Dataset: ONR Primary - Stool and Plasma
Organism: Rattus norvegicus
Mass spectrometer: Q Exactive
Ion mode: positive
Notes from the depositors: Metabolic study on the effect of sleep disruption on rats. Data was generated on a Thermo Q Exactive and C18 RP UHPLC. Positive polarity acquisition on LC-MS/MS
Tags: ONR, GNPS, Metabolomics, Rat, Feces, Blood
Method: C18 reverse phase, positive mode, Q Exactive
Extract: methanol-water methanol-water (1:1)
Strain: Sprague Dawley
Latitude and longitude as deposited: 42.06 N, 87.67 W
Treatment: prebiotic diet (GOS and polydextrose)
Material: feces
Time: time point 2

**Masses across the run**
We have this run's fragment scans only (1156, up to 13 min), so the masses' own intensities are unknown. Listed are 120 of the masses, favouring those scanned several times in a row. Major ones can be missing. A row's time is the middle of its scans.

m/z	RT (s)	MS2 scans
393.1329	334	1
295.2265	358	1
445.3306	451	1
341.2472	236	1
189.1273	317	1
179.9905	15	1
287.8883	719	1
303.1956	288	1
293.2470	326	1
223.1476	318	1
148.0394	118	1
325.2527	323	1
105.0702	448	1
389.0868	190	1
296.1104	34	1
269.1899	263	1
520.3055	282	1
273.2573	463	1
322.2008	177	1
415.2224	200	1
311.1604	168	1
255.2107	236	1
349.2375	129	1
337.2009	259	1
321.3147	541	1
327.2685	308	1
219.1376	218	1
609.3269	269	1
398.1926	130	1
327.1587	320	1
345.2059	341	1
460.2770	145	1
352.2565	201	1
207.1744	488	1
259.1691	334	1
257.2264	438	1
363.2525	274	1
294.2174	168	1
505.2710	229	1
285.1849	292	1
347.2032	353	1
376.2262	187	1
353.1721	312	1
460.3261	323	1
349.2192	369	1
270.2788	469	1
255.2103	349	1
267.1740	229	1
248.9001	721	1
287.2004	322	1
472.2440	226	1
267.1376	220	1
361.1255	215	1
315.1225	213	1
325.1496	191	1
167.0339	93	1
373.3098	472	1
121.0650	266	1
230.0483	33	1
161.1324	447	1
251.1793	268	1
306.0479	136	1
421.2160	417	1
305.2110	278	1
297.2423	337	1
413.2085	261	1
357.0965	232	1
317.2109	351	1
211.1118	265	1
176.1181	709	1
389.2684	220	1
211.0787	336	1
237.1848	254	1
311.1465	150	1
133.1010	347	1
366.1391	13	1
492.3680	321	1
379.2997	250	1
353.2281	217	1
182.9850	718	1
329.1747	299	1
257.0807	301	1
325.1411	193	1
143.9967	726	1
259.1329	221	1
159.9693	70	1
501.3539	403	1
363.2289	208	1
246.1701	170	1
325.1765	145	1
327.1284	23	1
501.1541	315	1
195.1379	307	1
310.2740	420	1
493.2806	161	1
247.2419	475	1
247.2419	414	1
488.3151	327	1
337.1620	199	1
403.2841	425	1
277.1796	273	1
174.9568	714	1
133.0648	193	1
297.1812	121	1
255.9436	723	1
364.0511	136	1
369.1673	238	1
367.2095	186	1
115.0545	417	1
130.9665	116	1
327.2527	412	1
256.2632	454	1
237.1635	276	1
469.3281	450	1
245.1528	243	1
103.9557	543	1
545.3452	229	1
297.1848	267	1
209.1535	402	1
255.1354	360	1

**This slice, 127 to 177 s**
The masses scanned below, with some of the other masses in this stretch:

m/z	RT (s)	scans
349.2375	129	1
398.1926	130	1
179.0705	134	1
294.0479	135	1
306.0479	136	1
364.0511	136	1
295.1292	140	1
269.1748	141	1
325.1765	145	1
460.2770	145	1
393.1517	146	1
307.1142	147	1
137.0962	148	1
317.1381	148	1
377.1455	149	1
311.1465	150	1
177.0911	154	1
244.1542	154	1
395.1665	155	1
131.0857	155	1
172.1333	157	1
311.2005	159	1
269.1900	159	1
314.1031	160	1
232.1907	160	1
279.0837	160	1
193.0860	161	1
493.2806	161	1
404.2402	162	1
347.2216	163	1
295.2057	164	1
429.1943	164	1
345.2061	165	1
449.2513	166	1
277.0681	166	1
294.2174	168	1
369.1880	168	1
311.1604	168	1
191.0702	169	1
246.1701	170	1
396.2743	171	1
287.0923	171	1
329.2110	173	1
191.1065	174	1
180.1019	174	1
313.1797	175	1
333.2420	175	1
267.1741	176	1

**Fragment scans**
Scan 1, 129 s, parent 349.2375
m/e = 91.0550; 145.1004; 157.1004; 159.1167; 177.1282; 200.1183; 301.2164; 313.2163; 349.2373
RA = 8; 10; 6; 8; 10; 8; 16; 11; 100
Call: Losses from the precursor: 2 H2O to 313.2163. Peaks explained: 313.2163 C21H29O2+, 301.2164 C20H29O2+, 177.1282 C12H17O+, 159.1167 C12H15+, 157.1004 C12H13+, 91.0550 C7H7+. Ion formula C21H33O4+; adduct and structure open. Confidence 1.00.

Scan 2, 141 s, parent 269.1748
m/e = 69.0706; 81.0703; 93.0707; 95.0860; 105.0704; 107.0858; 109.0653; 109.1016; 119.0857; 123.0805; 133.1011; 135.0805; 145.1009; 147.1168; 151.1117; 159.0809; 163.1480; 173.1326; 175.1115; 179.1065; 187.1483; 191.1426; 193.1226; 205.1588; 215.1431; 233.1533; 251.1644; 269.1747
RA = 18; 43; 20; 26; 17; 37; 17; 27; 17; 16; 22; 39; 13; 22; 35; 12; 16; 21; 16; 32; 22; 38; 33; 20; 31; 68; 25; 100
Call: Fragments: 233.1533 C15H21O2+, 191.1426 C13H19O+, 151.1117 C10H15O+, 135.0805 C9H11O+, 107.0858 C8H11+, 81.0703 C6H9+. C15H25O4+; most likely C15H24O4 as [M+H]+. No structure assigned. Confidence 0.88.
Chance of each structure for C15H24O4 [M+H]+: Deoxydihydro-artemisinin, CC1CCC2C(C)C(O)OC3OC4(C)CCC1C32O4 (10%); CC1CCC2C(C)COC3OC4(C)CCC1C32OO4 (3%); none of these (87%)

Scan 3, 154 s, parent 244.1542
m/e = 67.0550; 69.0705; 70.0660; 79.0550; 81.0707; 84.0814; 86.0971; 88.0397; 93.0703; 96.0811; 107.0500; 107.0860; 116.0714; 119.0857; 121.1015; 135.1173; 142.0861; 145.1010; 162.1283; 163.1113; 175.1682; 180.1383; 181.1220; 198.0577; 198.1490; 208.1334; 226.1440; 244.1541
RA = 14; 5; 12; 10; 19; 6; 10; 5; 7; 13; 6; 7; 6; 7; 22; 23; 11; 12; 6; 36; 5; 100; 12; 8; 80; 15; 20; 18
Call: Assigned product ions: 198.1490 C11H20NO2+, 180.1383 C11H18NO+. Ion formula C12H22NO4+; adduct and structure open. Confidence 1.00. Likely class: Carboxylic acids and derivatives.

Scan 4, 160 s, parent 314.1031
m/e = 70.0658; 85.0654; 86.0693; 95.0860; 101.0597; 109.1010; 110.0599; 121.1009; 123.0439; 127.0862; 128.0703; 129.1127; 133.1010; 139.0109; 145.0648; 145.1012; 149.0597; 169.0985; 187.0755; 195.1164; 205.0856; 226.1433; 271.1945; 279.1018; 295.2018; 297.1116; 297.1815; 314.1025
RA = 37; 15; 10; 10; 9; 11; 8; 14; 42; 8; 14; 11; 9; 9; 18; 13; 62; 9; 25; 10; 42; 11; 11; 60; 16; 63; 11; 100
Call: Fragments with one fitting formula: 145.1012 C11H13+, 123.0439 C7H7O2+, 121.1009 C9H13+, 85.0654 C5H9O+, 70.0658 C4H8N+. Commonly read as 70.0658 (proline immonium), though other structures fit.

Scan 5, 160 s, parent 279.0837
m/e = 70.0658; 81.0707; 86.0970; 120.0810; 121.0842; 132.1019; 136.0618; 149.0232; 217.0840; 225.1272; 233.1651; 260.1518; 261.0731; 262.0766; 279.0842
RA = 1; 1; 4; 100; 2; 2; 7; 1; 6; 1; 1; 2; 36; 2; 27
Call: Losses from the precursor: H2O to 261.0731. Tentative formulas, best first: C10H11N6O4+, score 0.73. If right, neutral C10H10N6O4, [M+H]+. Assuming C10H11N6O4+: fragment formulas: 261.0731 C10H9N6O3+, 217.0840 C9H9N6O+, 136.0618 C5H6N5+.

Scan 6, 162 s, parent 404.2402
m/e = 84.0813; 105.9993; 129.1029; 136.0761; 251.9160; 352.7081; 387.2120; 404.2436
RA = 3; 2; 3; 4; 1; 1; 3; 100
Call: Ion formula C21H35NNaO5+; adduct and structure open. Another ion of the same compound would help confirm this.

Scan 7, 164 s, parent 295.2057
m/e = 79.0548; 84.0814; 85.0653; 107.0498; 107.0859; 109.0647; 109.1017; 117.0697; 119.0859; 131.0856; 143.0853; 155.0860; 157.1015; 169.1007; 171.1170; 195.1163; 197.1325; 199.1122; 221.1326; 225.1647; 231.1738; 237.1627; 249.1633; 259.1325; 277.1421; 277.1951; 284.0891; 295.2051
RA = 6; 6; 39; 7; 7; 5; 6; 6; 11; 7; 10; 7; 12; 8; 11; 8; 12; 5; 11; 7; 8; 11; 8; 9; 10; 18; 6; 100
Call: Assigned product ions: 277.1951 C21H25+, 197.1325 C15H17+, 157.1015 C12H13+, 85.0653 C5H9O+. Formula only (level 4): ion C21H27O+; adduct uncertain.

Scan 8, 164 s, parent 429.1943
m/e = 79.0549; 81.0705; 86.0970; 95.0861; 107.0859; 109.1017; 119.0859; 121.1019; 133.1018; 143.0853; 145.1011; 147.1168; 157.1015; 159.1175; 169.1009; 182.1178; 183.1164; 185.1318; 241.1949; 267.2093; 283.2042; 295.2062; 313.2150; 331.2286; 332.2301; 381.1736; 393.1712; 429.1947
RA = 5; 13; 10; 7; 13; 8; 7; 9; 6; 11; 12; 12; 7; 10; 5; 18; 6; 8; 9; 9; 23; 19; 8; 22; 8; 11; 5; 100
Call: Fragments with one fitting formula: 147.1168 C11H15+, 145.1011 C11H13+, 143.0853 C11H11+, 107.0859 C8H11+, 81.0705 C6H9+.

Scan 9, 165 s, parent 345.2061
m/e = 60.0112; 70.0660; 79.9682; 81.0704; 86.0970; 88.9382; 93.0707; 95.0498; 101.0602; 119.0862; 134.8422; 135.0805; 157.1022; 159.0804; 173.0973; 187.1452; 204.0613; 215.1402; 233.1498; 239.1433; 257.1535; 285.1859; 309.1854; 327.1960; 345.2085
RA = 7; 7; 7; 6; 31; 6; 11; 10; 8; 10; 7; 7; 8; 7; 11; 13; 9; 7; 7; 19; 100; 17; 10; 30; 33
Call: Losses from the precursor: H2O to 327.1960, C2H4O2 to 285.1859. Fragments with one fitting formula: 135.0805 C9H11O+, 119.0862 C9H11+, 101.0602 C5H9O2+, 95.0498 C6H7O+, 86.0970 C5H12N+. Commonly read as 86.0970 (leucine or isoleucine immonium), though other structures fit.

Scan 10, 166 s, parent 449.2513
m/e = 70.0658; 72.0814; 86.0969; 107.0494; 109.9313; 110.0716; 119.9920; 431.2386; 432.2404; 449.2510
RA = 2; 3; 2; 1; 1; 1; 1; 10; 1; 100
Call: Fragments with one fitting formula: 110.0716 C5H8N3+, 107.0494 C7H7O+, 86.0969 C5H12N+, 72.0814 C4H10N+, 70.0658 C4H8N+. Commonly read as 86.0969 (leucine or isoleucine immonium), 70.0658 (proline immonium), though other structures fit.

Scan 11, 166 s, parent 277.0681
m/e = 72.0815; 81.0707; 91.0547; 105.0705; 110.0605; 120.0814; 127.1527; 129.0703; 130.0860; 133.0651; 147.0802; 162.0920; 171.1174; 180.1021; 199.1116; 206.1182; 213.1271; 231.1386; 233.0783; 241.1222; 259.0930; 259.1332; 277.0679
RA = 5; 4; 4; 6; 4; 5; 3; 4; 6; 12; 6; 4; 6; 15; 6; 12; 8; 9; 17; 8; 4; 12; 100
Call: Losses from the precursor: CO2 to 233.0783. Fragments with one fitting formula: 147.0802 C10H11O+, 105.0705 C8H9+, 91.0547 C7H7+, 72.0815 C4H10N+. Commonly read as 91.0547 (benzyl or tropylium), though other structures fit.

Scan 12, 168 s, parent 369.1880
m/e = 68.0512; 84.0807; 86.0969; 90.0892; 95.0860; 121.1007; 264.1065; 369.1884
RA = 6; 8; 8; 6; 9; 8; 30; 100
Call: Fragments with one fitting formula: 95.0860 C7H11+, 86.0969 C5H12N+, 84.0807 C5H10N+. Commonly read as 86.0969 (leucine or isoleucine immonium), 84.0807 (lysine or pipecolate immonium), though other structures fit.

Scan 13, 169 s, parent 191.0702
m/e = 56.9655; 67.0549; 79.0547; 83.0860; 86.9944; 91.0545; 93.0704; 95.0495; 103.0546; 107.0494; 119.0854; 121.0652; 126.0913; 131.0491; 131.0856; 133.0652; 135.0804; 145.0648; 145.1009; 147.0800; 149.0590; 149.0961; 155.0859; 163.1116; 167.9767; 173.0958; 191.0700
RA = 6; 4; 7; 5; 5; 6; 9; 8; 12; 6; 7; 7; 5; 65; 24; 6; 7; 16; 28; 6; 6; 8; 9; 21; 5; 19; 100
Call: Assigned ions: 145.0648 C10H9O+, 135.0804 C9H11O+, 131.0491 C9H7O+, 103.0546 C8H7+, 95.0495 C6H7O+, 93.0704 C7H9+. Ion formula C11H11O3+; adduct and structure open. Confidence 1.00.
Chance of each structure for C11H12O4 [M+H-H2O]+: 5-(3,4-Dihydroxybenzyl)-4,5-dihydrofuran-2(3H)-one, O=C1CCC(Cc2ccc(O)c(O)c2)O1 (22%); 3-phenylpentanedioic acid, O=C(O)CC(CC(=O)O)c1ccccc1 (5%); none of these (73%)

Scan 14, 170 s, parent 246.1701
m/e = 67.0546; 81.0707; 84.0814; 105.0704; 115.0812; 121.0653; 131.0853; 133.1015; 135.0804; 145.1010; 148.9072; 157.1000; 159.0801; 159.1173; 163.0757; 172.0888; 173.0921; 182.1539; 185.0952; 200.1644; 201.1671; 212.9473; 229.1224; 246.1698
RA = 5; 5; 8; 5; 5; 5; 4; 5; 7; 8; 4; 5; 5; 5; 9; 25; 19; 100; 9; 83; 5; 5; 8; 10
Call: Fragment formulas: 200.1644 C11H22NO2+, 182.1539 C11H20NO+, 145.1010 C11H13+. Ion formula C12H24NO4+; adduct and structure open. Confidence 1.00. Likely class: Carboxylic acids and derivatives.

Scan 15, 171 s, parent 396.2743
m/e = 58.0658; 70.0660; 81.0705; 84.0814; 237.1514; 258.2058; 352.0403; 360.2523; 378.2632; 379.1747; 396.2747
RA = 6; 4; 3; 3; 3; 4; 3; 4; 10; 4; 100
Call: Fragments: 378.2632 C22H36NO4+, 258.2058 C14H28NO3+, 70.0660 C4H8N+, 58.0658 C3H8N+. Ion formula C22H38NO5+; adduct and structure open. Confidence 0.97.

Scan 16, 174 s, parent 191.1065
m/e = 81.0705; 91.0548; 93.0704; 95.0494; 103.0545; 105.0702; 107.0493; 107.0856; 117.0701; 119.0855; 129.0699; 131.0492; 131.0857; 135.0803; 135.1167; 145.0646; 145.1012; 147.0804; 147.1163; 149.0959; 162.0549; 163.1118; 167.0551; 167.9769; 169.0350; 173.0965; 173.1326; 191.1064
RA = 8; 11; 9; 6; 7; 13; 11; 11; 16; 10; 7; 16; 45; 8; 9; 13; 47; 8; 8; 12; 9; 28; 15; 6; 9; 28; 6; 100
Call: Assigned product ions: 163.1118 C11H15O+, 145.1012 C11H13+, 131.0857 C10H11+. Ion formula C12H15O2+; adduct and structure open. Confidence 1.00.
Chance of each structure: CCC=Cc1oc(O)c2c1CCC=C2 as [M+H]+ (9%); O=C1CC2CCC(=O)C2CC=CCCO1 as [M+H-H2O]+ (5%); O=C(O)CCCCCCC1=CC=CC1=O as [M+H-H2O]+ (in silico) (4%); none of these (82%)

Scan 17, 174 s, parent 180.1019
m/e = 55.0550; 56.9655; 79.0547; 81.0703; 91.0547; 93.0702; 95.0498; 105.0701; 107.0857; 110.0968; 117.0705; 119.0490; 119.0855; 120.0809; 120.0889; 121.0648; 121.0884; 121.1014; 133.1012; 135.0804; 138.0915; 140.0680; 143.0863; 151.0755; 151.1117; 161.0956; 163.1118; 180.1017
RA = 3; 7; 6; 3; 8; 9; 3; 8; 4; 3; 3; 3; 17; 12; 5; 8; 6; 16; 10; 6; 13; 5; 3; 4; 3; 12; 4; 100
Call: Assigned product ions: 138.0915 C8H12NO+, 121.1014 C9H13+, 120.0809 C8H10N+, 119.0855 C9H11+. Ion formula C10H14NO2+; adduct and structure open. Confidence 0.99.

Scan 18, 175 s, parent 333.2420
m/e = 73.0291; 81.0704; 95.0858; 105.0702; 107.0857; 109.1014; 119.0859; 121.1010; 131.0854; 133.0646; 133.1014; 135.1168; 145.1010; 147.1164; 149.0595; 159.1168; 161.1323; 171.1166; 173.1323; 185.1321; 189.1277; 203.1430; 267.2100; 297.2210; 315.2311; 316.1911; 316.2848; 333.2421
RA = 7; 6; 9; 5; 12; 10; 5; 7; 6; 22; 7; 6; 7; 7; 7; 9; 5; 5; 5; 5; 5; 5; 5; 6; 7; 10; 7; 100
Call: Losses from the precursor: H2O to 315.2311, 2 H2O to 297.2210. Fragments with one fitting formula: 159.1168 C12H15+, 133.0646 C9H9O+, 109.1014 C8H13+, 107.0857 C8H11+, 95.0858 C7H11+.

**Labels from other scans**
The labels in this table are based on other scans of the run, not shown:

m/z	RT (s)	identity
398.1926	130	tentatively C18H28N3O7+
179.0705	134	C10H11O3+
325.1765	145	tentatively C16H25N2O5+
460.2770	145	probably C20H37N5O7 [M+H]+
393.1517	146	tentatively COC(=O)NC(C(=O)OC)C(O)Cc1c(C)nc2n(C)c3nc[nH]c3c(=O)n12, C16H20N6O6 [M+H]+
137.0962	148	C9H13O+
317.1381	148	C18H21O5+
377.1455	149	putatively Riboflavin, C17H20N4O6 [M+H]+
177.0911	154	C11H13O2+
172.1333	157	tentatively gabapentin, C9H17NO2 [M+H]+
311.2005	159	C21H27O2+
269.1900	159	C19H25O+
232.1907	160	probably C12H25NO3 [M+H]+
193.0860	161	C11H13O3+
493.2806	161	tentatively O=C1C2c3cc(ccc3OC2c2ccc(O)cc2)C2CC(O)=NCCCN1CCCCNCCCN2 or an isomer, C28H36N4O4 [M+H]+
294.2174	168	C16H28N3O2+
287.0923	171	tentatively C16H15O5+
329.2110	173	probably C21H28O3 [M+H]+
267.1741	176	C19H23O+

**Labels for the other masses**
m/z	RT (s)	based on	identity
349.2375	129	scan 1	C21H33O4+
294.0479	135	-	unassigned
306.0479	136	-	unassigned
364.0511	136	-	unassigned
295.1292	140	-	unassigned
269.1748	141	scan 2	probably C15H24O4 [M+H]+
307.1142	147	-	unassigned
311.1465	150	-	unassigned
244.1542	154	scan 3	C12H22NO4+
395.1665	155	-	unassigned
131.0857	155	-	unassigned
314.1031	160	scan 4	unassigned
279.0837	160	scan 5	unassigned
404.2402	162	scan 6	probably C21H35NNaO5+
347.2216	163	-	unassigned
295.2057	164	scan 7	C21H27O+
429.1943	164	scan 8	unassigned
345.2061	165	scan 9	unassigned
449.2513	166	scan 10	unassigned
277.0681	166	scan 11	unassigned
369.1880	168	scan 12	unassigned
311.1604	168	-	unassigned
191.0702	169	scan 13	C11H11O3+
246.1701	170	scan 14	C12H24NO4+
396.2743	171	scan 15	C22H38NO5+
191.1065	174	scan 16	C12H15O2+
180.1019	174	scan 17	C10H14NO2+
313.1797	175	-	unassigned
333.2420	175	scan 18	unassigned